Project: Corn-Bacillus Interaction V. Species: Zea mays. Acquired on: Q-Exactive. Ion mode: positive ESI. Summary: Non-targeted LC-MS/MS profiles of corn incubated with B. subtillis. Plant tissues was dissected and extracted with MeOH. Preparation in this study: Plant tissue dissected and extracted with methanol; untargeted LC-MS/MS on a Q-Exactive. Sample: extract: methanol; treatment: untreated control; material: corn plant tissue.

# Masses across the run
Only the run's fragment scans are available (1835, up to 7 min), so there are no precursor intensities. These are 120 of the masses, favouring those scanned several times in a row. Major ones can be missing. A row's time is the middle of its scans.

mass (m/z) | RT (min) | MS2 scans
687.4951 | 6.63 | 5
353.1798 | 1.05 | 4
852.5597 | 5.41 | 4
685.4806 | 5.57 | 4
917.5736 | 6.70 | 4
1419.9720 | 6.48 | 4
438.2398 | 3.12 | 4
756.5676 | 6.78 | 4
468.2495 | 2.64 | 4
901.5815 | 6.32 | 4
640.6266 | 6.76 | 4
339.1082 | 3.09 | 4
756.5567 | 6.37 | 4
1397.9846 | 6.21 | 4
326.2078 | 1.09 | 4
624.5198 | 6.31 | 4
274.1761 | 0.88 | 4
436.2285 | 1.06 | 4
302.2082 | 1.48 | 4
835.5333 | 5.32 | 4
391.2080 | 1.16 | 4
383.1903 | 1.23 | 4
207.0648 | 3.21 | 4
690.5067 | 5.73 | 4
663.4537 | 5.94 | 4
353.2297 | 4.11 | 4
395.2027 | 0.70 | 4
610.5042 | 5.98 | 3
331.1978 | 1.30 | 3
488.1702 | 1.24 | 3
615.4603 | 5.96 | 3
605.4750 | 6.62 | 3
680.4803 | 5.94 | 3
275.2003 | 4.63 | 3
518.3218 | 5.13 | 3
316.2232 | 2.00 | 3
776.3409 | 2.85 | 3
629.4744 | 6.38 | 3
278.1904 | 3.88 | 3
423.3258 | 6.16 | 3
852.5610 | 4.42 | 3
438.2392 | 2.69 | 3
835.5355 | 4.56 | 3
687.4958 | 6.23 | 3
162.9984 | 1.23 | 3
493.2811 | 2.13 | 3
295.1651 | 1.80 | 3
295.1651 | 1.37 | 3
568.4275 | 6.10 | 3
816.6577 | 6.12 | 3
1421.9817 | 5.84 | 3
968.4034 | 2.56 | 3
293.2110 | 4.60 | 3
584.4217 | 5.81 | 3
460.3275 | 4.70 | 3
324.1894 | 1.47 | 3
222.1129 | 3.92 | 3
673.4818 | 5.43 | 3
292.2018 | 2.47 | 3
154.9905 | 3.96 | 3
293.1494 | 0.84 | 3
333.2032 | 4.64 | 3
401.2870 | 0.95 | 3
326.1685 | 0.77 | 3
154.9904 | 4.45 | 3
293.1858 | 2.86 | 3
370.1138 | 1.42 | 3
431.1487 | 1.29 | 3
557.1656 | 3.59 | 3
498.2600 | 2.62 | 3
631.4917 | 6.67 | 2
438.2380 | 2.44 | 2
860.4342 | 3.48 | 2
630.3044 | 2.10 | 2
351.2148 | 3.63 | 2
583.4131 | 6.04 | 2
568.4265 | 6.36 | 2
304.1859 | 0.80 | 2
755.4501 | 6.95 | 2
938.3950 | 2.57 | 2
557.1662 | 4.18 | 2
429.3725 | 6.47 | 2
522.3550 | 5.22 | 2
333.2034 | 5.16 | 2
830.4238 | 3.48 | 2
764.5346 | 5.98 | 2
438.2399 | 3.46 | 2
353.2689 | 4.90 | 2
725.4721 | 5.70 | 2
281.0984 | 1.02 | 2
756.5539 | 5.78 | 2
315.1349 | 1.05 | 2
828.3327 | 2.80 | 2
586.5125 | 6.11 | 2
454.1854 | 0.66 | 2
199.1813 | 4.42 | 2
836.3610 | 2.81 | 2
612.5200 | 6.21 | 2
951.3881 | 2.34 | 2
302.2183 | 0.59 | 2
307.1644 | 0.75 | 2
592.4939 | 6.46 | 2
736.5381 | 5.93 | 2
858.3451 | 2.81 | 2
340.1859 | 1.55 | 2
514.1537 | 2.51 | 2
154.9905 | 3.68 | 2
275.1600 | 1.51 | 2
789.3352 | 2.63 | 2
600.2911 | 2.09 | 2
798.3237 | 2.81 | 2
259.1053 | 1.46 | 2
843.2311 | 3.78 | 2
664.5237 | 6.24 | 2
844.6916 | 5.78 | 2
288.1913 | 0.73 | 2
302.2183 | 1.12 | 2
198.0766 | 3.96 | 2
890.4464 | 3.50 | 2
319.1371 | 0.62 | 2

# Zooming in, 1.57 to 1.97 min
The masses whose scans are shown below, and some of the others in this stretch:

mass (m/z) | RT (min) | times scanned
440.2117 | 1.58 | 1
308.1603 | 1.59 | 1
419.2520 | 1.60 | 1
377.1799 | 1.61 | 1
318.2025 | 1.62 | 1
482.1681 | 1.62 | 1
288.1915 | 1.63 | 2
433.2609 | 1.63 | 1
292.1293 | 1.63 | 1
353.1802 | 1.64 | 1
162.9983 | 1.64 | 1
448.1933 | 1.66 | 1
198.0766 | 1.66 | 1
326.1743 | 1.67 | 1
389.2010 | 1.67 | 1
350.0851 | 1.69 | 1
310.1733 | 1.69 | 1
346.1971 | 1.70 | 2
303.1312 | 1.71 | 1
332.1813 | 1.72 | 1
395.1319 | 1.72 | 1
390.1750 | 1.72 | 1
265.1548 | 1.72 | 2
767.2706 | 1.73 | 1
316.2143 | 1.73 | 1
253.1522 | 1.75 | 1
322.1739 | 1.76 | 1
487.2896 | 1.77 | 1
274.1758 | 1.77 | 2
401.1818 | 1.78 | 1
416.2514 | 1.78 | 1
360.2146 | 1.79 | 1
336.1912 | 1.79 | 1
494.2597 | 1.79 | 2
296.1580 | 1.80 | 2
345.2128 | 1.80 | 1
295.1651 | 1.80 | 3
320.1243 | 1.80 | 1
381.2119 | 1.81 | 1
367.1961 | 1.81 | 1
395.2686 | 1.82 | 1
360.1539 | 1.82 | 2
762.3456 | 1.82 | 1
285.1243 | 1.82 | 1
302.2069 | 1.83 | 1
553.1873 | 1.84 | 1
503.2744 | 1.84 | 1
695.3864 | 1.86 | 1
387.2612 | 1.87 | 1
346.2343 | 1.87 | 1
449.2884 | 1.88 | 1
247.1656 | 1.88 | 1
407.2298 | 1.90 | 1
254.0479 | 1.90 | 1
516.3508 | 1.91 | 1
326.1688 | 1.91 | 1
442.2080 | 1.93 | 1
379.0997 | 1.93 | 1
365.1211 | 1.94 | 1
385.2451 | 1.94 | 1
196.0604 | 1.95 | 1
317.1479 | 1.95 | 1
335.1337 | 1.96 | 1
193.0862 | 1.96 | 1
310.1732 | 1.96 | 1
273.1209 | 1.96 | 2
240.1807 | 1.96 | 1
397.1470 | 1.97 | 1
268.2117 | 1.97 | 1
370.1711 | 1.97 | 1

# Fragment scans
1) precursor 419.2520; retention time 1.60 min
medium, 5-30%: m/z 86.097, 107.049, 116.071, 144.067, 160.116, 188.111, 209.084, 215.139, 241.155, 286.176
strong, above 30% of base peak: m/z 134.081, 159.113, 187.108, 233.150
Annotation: Ion formula probably C18H35N4O7+. Confidence 0.74.
Annotated peaks:
  86.097 C5H12N+
  107.049 C7H7O+
  116.071 C5H10NO2+
  134.081 C5H12NO3+
  144.067 C9H8N2+•
  159.113 C7H15N2O2+
  187.108 C8H15N2O3+
  215.139 C10H19N2O3+
  233.150 C10H21N2O4+
  241.155 C12H21N2O3+
  286.176 C13H24N3O4+

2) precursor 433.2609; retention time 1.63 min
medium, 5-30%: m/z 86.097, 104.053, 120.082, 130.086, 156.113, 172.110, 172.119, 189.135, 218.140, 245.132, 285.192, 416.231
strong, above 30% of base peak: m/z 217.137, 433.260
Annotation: Low-mass fragments fit 172.119 C6H14N5O+, 86.097 C5H12N+. No confident formula. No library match.

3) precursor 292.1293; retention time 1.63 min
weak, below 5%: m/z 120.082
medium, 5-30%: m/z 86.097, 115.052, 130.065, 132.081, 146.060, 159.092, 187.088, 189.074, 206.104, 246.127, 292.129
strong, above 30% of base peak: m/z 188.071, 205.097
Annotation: Likely NC(CO)C(=O)NC(Cc1c[nH]c2ccccc12)C(=O)O or a close isomer (C14H17N3O4, [M+H]+). Confidence 0.71. Class: Carboxylic acids and derivatives.
Annotated peaks:
  86.097 C5H12N+
  130.065 C9H8N+
  132.081 C9H10N+
  146.060 C9H8NO+
  159.092 C10H11N2+
  187.088 C11H11N2O+
  188.071 C11H10NO2+
  205.097 C11H13N2O2+ (loss of C3H5NO2)
  292.129 C14H18N3O4+ precursor

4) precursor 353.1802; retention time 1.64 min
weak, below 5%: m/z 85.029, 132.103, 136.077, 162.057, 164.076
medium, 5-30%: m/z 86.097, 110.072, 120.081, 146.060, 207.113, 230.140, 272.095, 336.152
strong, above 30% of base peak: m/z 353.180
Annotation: Low-mass fragments fit 136.077 C8H10NO+, 120.081 C8H10N+, 86.097 C5H12N+, 85.029 C4H5O2+. Ranked ion formulas (unconfirmed): C14H26N4NaO5+, score 0.10. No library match.

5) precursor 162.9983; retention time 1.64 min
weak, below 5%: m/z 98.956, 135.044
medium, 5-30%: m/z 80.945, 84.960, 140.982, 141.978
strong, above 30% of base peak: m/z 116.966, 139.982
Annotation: Likely inorganic or metal-containing ion. Confidence 0.80.

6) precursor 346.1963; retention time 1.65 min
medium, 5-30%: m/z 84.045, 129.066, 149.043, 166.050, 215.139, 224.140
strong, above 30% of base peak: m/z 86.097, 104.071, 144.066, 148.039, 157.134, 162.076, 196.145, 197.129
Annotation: Likely formula C15H27N3O6 ([M+H]+, ion C15H28N3O6+). Confidence 0.90.
Annotated peaks:
  84.045 C4H6NO+
  86.097 C5H12N+
  104.071 C4H10NO2+
  129.066 C5H9N2O2+
  144.066 C6H10NO3+
  148.039 C8H6NO2+
  157.134 C8H17N2O+
  162.076 C6H12NO4+
  166.050 C8H8NO3+
  196.145 C10H18N3O+
  197.129 C10H17N2O2+
  215.139 C10H19N2O3+
  224.140 C11H18N3O2+

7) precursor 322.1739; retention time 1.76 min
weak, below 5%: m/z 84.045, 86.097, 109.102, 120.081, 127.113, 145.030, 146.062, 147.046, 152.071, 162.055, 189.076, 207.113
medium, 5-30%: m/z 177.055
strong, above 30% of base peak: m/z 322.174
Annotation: Ion formula probably C14H25N3NaO4+. The call may need more than this one scan. Confidence 0.55.
Annotated peaks:
  84.045 C4H6NO+
  86.097 C5H12N+
  109.102 C8H13+
  120.081 C8H10N+
  152.071 C8H10NO2+
  162.055 C9H8NO2+
  177.055 C10H9O3+
  189.076 C9H12NNaO2+•
  207.113 C11H15N2O2+
  322.174 C14H25N3NaO4+ precursor
Ranked candidates for C14H25N3O4 [M+Na]+:
  Leu-Ala-Pro, CC(C)CC(N)C(=O)NC(C)C(=O)N1CCCC1C(=O)O: 12%
  Ile-Ala-Pro, CCC(C)C(N)C(=O)NC(C)C(=O)N1CCCC1C(=O)O: 5%
  other: 83%

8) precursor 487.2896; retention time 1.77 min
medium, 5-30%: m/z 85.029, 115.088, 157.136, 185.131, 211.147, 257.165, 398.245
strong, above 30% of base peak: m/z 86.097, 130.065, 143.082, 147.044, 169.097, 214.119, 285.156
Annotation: Ion formula probably C21H39N6O7+. Confidence 0.50.
Annotated peaks:
  85.029 C4H5O2+
  86.097 C5H12N+
  130.065 C9H8N+
  143.082 C6H11N2O2+
  147.044 C9H7O2+
  169.097 C8H13N2O2+
  211.147 C16H19+
  214.119 C9H16N3O3+
  257.165 C16H21N2O+
  285.156 C12H21N4O4+
  398.245 C21H30N6O2+•

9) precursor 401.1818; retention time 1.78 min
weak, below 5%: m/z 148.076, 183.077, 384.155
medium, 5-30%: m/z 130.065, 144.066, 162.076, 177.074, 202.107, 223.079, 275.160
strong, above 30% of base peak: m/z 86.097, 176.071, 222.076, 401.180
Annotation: Ranked ion formulas (unconfirmed): C20H25N4O5+, score 0.69. If right, neutral C20H24N4O5, [M+H]+. If C20H25N4O5+: fragment formulas: 384.155 C20H22N3O5+, 222.076 C11H12NO4+, 202.107 C9H16NO4+, 183.077 C8H11N2O3+, 176.071 C10H10NO2+, 162.076 C6H12NO4+, 148.076 C9H10NO+, 144.066 C6H10NO3+, 130.065 C9H8N+, 86.097 C5H12N+. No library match.

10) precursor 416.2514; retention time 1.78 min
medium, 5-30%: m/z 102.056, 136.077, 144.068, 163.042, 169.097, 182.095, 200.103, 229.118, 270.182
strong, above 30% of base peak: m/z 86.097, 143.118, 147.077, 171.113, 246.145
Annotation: Low-mass fragments fit 102.056 C4H8NO2+, 86.097 C5H12N+. No confident formula. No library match.

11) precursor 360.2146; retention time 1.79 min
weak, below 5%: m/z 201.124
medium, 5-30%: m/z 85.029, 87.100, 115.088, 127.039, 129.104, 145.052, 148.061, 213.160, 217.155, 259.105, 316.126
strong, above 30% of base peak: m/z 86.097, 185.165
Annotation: Ion formula probably C16H30N3O6+. The call may need more than this one scan. Confidence 0.69.
Annotated peaks:
  85.029 C4H5O2+
  86.097 C5H12N+
  127.039 C6H7O3+
  148.061 C5H10NO4+
  185.165 C10H21N2O+
  201.124 C9H17N2O3+
  213.160 C11H21N2O2+
  217.155 C10H21N2O3+
Ranked candidates for C16H29N3O6 [M+H]+:
  Glu-Val-Leu, CC(C)CC(NC(=O)C(NC(=O)C(N)CCC(=O)O)C(C)C)C(=O)O: 7%
  Glu-Leu-Val, CC(C)CC(NC(=O)C(N)CCC(=O)O)C(=O)NC(C(=O)O)C(C)C: 6%
  other: 87%

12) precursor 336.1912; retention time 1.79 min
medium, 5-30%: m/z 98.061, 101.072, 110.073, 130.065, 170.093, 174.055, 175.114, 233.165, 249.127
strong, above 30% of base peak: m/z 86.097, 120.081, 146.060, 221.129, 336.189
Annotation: Ion formula probably C17H26N3O4+. Confidence 0.53.
Annotated peaks:
  86.097 C5H12N+
  98.061 C5H8NO+
  101.072 C4H9N2O+
  120.081 C8H10N+
  130.065 C9H8N+
  146.060 C9H8NO+
  170.093 C7H12N3O2+
  174.055 C10H8NO2+
  221.129 C12H17N2O2+
  233.165 C14H21N2O+
  336.189 C17H26N3O4+ precursor
Ranked candidates for C17H25N3O4 [M+H]+:
  Leu-Phe-Gly, CC(C)CC(N)C(=O)NC(Cc1ccccc1)C(=O)NCC(=O)O: 14%
  Phe-Ile-Gly, CCC(C)C(NC(=O)C(N)Cc1ccccc1)C(=O)NCC(=O)O: 8%
  Phe-Leu-Gly, CC(C)CC(NC(=O)C(N)Cc1ccccc1)C(=O)NCC(=O)O: 4%
  Leu-Gly-Phe, CC(C)CC(N)C(=O)NCC(=O)NC(Cc1ccccc1)C(=O)O: 4%
  Phe-Gly-Ile, CCC(C)C(NC(=O)CNC(=O)C(N)Cc1ccccc1)C(=O)O: 4%
  other: 66%

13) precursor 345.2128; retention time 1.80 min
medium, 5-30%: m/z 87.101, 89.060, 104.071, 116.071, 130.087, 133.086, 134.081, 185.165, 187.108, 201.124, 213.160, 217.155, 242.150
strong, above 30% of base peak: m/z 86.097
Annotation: Likely formula C15H28N4O5 ([M+H]+, ion C15H29N4O5+). Confidence 0.79.
Annotated peaks:
  86.097 C5H12N+
  89.060 C4H9O2+
  104.071 C4H10NO2+
  116.071 C5H10NO2+
  130.087 C6H12NO2+
  133.086 C6H13O3+
  134.081 C5H12NO3+
  185.165 C10H21N2O+
  187.108 C8H15N2O3+
  201.124 C9H17N2O3+
  213.160 C11H21N2O2+
  217.155 C10H21N2O3+
  242.150 C11H20N3O3+

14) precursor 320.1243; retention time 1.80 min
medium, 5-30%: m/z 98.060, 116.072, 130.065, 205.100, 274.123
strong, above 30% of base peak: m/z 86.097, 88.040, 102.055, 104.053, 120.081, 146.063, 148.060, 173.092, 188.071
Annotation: [M+H]+ of C15H17N3O5; a weak lead is aspartyltryptophan, NC(CC(=O)O)C(=O)NC(Cc1c[nH]c2ccccc12)C(=O)O or something close to it. Confidence 0.50.
Annotated peaks:
  86.097 C5H12N+
  88.040 C3H6NO2+
  98.060 C5H8NO+
  102.055 C4H8NO2+
  120.081 C8H10N+
  130.065 C9H8N+
  148.060 C5H10NO4+
  173.092 C7H13N2O3+
  188.071 C11H10NO2+
Ranked candidates for C15H17N3O5 [M+H]+:
  aspartyltryptophan, NC(CC(=O)O)C(=O)NC(Cc1c[nH]c2ccccc12)C(=O)O: 28%
  NC(=O)CC(NC(Cc1c[nH]c2ccccc12)C(=O)O)C(=O)O: 3%
  other: 69%

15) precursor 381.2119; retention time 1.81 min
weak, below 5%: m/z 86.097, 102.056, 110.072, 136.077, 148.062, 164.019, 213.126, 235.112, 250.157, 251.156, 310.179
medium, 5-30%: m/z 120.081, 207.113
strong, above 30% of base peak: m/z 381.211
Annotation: Low-mass fragments fit 120.081 C8H10N+, 102.056 C4H8NO2+, 86.097 C5H12N+. No confident formula. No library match.

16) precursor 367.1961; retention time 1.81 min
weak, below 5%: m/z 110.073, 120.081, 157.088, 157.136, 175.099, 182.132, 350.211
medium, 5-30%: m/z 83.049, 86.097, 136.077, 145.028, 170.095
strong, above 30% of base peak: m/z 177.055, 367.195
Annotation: Elutes with scan 13, and the two masses fit one molecule, C15H28N4O5, as [M+H]+ there and [M+Na]+ here. So this ion is probably C15H28N4NaO5+.
Annotated peaks:
  83.049 C5H7O+
  86.097 C5H12N+
  120.081 C8H10N+
  145.028 C9H5O2+
  170.095 C10H13NNa+
  175.099 C9H11N4+
  177.055 C10H9O3+
  367.195 C15H28N4NaO5+ precursor

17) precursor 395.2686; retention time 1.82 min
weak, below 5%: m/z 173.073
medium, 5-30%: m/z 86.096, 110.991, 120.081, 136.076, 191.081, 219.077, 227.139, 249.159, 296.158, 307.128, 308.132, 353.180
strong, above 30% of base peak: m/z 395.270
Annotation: Low-mass fragments fit 120.081 C8H10N+, 86.096 C5H12N+. No confident formula. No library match.

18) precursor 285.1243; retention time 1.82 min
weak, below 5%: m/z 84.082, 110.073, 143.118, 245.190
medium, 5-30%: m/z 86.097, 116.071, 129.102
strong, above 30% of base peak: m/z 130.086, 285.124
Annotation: Likely formula C11H22N2O3S ([M+Na]+, ion C11H22N2NaO3S+). Confidence 0.90. Class: Carboxylic acids and derivatives. Another ion of the same compound would help confirm this.
Annotated peaks:
  84.082 C5H10N+
  86.097 C5H12N+
  116.071 C5H10NO2+
  129.102 C6H13N2O+
  130.086 C6H12NO2+
  143.118 C7H15N2O+
  285.124 C11H22N2NaO3S+ precursor

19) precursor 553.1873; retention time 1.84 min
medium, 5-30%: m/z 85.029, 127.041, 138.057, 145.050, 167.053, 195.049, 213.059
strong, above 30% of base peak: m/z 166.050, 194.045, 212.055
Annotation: [M+NH4]+ of C21H29NO15; a weak lead is DIBOA dihexose, COc1ccc2c(c1)OC(OC1OC(CO)C(O)C(OC3OC(CO)C(O)C(O)C3O)C1O)C(=O)N2O or something close to it. Confidence 0.53. Class: Benzoxazines.
Annotated peaks:
  85.029 C4H5O2+
  145.050 C6H9O4+
  166.050 C8H8NO3+
  194.045 C9H8NO4+
  212.055 C9H10NO5+
Ranked candidates for C21H29NO15 [M+NH4]+:
  DIBOA dihexose, COc1ccc2c(c1)OC(OC1OC(CO)C(O)C(OC3OC(CO)C(O)C(O)C3O)C1O)C(=O)N2O: 26%
  COc1ccc2c(c1)OC(OC1OC(CO)C(O)C(O)C1O)C(=O)N2OC1OC(CO)C(O)C(O)C1O: 13%
  COc1ccc2c(c1)OC(OC1OC(COC3OC(CO)C(O)C(O)C3O)C(O)C(O)C1O)C(=O)N2O (in silico): 5%
  COc1ccc2c(c1)OC(OC1OC(CO)C(OC3OC(CO)C(O)C(O)C3O)C(O)C1O)C(=O)N2O (in silico): 3%
  DIMBOA + O-Hex-Hex, COc1ccc2c(c1)OC(OC1OC(CO)C(O)C(O)C1OC1OC(CO)C(O)C(O)C1O)C(=O)N2O (in silico): 3%
  other: 50%

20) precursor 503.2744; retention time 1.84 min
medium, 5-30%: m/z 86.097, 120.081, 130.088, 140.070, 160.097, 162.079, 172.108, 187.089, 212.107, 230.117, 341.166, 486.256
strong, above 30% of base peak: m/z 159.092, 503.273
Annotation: Low-mass fragments fit 120.081 C8H10N+, 86.097 C5H12N+. No confident formula. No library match.

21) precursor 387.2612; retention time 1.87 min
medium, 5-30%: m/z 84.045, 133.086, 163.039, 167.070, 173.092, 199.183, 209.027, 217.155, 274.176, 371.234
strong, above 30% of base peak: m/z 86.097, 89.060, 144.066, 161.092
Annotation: Likely formula C18H34N4O5 ([M+H]+, ion C18H35N4O5+). Confidence 0.76.
Annotated peaks:
  84.045 C4H6NO+
  86.097 C5H12N+
  144.066 C6H10NO3+
  161.092 C6H13N2O3+
  163.039 C9H7O3+
  167.070 C9H11O3+
  173.092 C7H13N2O3+
  217.155 C10H21N2O3+
  274.176 C12H24N3O4+

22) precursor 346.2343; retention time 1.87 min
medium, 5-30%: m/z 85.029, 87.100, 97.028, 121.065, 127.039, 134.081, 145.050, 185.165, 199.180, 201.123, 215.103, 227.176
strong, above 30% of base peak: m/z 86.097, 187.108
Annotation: Likely formula C16H31N3O5 ([M+H]+, ion C16H32N3O5+). A better scan would help confirm this. Confidence 0.85.
Annotated peaks:
  85.029 C4H5O2+
  86.097 C5H12N+
  97.028 C5H5O2+
  121.065 C8H9O+
  127.039 C6H7O3+
  134.081 C5H12NO3+
  145.050 C6H9O4+
  185.165 C10H21N2O+
  187.108 C8H15N2O3+
  199.180 C11H23N2O+
  201.123 C9H17N2O3+
  215.103 C9H15N2O4+
  227.176 C12H23N2O2+

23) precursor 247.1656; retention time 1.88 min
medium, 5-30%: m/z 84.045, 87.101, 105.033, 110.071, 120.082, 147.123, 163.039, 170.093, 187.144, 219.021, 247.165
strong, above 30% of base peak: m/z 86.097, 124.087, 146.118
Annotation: Ion formula probably C11H23N2O4+. Confidence 0.59. Class: Carboxylic acids and derivatives.
Annotated peaks:
  84.045 C4H6NO+
  86.097 C5H12N+
  105.033 C7H5O+
  146.118 C7H16NO2+
  187.144 C9H19N2O2+ (loss of C2H4O2)
  247.165 C11H23N2O4+ precursor

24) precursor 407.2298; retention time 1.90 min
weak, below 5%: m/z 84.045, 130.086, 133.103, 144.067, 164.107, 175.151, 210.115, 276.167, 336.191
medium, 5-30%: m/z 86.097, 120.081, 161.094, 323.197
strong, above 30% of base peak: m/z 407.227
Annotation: Low-mass fragments fit 120.081 C8H10N+, 86.097 C5H12N+, 84.045 C4H6NO+. No confident formula. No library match.

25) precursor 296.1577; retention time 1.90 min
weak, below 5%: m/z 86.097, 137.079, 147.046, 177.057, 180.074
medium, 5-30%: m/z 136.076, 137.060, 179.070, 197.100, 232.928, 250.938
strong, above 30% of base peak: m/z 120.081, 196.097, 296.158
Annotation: Likely formula C12H23N3O4 ([M+Na]+, ion C12H23N3NaO4+). Confidence 0.88. Class: Carboxylic acids and derivatives. Another ion of the same compound would help confirm this.
Annotated peaks:
  86.097 C5H12N+
  120.081 C8H10N+
  136.076 C8H10NO+
  137.060 C8H9O2+
  179.070 C10H11O3+
  196.097 C10H14NO3+
  296.158 C12H23N3NaO4+ precursor

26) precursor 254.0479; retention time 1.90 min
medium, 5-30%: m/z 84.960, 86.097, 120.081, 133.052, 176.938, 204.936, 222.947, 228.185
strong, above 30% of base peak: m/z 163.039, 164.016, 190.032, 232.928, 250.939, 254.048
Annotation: Neutral losses: CH2O2 + H2O to 190.032. Low-mass fragments fit 120.081 C8H10N+. No confident formula. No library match.

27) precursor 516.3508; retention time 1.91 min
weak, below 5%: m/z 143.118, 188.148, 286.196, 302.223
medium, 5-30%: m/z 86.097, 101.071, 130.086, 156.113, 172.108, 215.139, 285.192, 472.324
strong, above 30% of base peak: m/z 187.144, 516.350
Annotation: Likely formula C23H45N7O6 ([M+H]+, ion C23H46N7O6+). Confidence 0.81.
Annotated peaks:
  86.097 C5H12N+
  101.071 C4H9N2O+
  130.086 C6H12NO2+
  143.118 C7H15N2O+
  156.113 C7H14N3O+
  172.108 C7H14N3O2+
  187.144 C9H19N2O2+
  215.139 C10H19N2O3+
  285.192 C13H25N4O3+
  472.324 C21H42N7O5+ (loss of C2H4O)
  516.350 C23H46N7O6+ precursor

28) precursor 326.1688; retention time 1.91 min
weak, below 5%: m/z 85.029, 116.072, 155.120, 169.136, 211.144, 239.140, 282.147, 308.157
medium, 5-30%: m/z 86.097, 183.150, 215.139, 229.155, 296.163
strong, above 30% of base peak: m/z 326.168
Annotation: Likely formula C13H25N3O5 ([M+Na]+, ion C13H25N3NaO5+). Confidence 0.90. Class: Polypeptides. Another ion of the same compound would help confirm this.
Annotated peaks:
  85.029 C4H5O2+
  86.097 C5H12N+
  183.150 C10H19N2O+
  211.144 C11H19N2O2+
  215.139 C10H19N2O3+
  229.155 C11H21N2O3+ (loss of C2H4NNaO2)
  239.140 C12H19N2O3+
  308.157 C13H23N3NaO4+ (loss of H2O)
  326.168 C13H25N3NaO5+ precursor

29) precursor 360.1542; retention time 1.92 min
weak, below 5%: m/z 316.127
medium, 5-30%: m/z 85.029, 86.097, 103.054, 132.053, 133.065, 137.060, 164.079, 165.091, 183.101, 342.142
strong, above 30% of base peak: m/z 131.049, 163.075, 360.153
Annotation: Low-mass fragments fit 103.054 C8H7+, 86.097 C5H12N+, 85.029 C4H5O2+. Ranked ion formulas (unconfirmed): C18H22N3O5+, score 0.38. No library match.

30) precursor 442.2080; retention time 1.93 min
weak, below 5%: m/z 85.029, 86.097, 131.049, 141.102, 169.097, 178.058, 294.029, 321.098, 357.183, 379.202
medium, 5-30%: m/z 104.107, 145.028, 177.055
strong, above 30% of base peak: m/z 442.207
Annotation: Low-mass fragments fit 104.107 C5H14NO+, 86.097 C5H12N+, 85.029 C4H5O2+. No confident formula. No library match.

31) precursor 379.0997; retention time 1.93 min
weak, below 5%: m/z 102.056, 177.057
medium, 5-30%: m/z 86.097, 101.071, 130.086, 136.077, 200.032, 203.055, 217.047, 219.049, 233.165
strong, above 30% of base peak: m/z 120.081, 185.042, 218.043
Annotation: Neutral losses: C6H10O5 to 217.047. Low-mass fragments fit 120.081 C8H10N+, 101.071 C4H9N2O+, 86.097 C5H12N+. No confident formula. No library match.

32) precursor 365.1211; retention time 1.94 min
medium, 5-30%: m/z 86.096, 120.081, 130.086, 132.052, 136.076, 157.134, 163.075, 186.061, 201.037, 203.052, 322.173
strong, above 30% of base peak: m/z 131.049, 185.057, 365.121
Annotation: Neutral losses: C6H12O6 to 185.057. Low-mass fragments fit 120.081 C8H10N+, 86.096 C5H12N+. No confident formula. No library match.

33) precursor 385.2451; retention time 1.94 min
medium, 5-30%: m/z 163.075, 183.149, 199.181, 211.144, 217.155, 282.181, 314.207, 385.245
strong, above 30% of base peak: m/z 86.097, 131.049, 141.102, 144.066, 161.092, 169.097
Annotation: Likely formula C18H32N4O5 ([M+H]+, ion C18H33N4O5+). Confidence 0.84. Class: Polypeptides. A better scan would help confirm this.
Annotated peaks:
  86.097 C5H12N+
  131.049 C9H7O+
  141.102 C7H13N2O+
  144.066 C6H10NO3+
  161.092 C6H13N2O3+
  163.075 C10H11O2+
  169.097 C8H13N2O2+
  183.149 C10H19N2O+
  199.181 C11H23N2O+
  211.144 C11H19N2O2+
  217.155 C10H21N2O3+
  282.181 C14H24N3O3+
  314.207 C15H28N3O4+ (loss of C3H5NO)
  385.245 C18H33N4O5+ precursor
Ranked candidates for C18H32N4O5 [M+H]+:
  CC(C)CC(NC(=O)C1CCCN1C(=O)C(N)C(C)C)C(=O)NCC(=O)O (in silico): 12%
  CCC(C)C(NC(=O)C1CCCN1C(=O)C(N)C(C)C)C(=O)NCC(=O)O (in silico): 3%
  other: 85%

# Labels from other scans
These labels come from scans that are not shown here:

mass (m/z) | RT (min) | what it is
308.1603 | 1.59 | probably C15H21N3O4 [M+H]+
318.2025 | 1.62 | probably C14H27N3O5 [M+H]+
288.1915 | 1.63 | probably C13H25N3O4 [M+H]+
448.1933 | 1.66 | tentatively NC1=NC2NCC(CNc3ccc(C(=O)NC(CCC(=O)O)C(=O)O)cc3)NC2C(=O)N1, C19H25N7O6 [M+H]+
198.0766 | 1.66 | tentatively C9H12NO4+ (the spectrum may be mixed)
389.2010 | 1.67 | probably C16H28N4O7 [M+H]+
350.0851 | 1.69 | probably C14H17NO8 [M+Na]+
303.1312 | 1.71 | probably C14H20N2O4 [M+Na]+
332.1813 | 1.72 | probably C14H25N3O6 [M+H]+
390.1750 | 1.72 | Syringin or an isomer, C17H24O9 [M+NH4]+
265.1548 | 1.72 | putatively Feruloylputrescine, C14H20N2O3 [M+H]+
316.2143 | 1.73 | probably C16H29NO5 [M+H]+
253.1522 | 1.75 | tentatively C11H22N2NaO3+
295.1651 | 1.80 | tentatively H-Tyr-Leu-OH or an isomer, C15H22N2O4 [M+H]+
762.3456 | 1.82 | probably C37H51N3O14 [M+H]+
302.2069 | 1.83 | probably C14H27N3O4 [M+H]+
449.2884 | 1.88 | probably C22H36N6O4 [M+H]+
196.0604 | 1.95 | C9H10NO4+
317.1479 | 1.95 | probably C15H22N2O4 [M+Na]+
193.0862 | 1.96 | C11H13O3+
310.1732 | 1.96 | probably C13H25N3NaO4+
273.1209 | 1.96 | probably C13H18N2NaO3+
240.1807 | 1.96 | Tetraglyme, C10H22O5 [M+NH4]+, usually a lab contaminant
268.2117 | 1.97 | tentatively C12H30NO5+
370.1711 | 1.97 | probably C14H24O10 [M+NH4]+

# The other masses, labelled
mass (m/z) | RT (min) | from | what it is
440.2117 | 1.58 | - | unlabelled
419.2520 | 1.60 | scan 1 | tentatively C18H35N4O7+
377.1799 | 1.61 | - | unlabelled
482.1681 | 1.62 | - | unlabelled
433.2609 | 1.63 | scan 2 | unlabelled
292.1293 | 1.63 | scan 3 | likely NC(CO)C(=O)NC(Cc1c[nH]c2ccccc12)C(=O)O or an isomer, C14H17N3O4 [M+H]+
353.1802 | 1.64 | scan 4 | unlabelled
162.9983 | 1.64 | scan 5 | probably an inorganic or metal-containing ion
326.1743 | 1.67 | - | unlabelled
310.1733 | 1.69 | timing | probably [M+Na]+ of the molecule that gives 288.1915 (C13H25N3O4)
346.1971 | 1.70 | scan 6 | probably C15H27N3O6 [M+H]+
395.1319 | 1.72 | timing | probably [M+Na]+ of the molecule that gives 390.1750 (Syringin or an isomer)
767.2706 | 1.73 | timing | probably [2M+Na]+ of the molecule that gives 390.1750 (Syringin or an isomer)
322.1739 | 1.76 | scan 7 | tentatively C14H25N3NaO4+
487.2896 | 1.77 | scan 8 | tentatively C21H39N6O7+
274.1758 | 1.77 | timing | probably [M+H]+ of the molecule that gives 296.1580 (C12H23N3O4)
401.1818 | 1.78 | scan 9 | unlabelled
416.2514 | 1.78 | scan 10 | unlabelled
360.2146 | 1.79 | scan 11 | tentatively C16H30N3O6+
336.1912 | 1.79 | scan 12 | tentatively C17H26N3O4+
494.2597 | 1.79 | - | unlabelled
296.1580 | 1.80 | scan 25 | probably C12H23N3O4 [M+Na]+
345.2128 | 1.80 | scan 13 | probably C15H28N4O5 [M+H]+
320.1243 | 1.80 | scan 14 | tentatively aspartyltryptophan or an isomer, C15H17N3O5 [M+H]+
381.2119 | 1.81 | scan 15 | unlabelled
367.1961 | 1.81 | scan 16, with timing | probably [M+Na]+ of the molecule that gives 345.2128 (C15H28N4O5)
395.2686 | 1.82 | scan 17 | unlabelled
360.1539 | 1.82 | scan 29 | unlabelled
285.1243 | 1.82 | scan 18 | probably C11H22N2O3S [M+Na]+
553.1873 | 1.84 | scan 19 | tentatively DIBOA dihexose or an isomer, C21H29NO15 [M+NH4]+
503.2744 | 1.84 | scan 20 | unlabelled
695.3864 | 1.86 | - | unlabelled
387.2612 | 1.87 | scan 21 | probably C18H34N4O5 [M+H]+
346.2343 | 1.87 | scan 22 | probably C16H31N3O5 [M+H]+
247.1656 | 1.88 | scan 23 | tentatively C11H23N2O4+
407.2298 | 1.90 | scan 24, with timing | probably [M+Na]+ of the molecule that gives 385.2451 (C18H32N4O5)
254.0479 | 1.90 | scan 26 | unlabelled
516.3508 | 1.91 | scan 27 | probably C23H45N7O6 [M+H]+
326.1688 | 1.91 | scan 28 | probably C13H25N3O5 [M+Na]+
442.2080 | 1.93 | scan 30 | unlabelled
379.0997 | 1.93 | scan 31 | unlabelled
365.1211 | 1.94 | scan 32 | unlabelled
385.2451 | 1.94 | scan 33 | probably C18H32N4O5 [M+H]+
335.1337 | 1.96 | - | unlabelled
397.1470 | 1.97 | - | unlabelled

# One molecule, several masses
- At 1.63 min, 2 masses probably come from one molecule, C13H25N3O4: 288.1915 [M+H]+ and 310.1733 [M+Na]+.
- At 1.72 min, 3 masses probably come from one molecule, Syringin or an isomer (C17H24O9): 390.1750 [M+NH4]+, 395.1319 [M+Na]+ and 767.2706 [2M+Na]+.
- At 1.80 min, 2 masses probably come from one molecule, C12H23N3O4: 296.1580 [M+Na]+ and 274.1758 [M+H]+.
- At 1.80 min, 2 masses probably come from one molecule, C15H28N4O5: 345.2128 [M+H]+ and 367.1961 [M+Na]+.
- At 1.94 min, 2 masses probably come from one molecule, C18H32N4O5: 385.2451 [M+H]+ and 407.2298 [M+Na]+.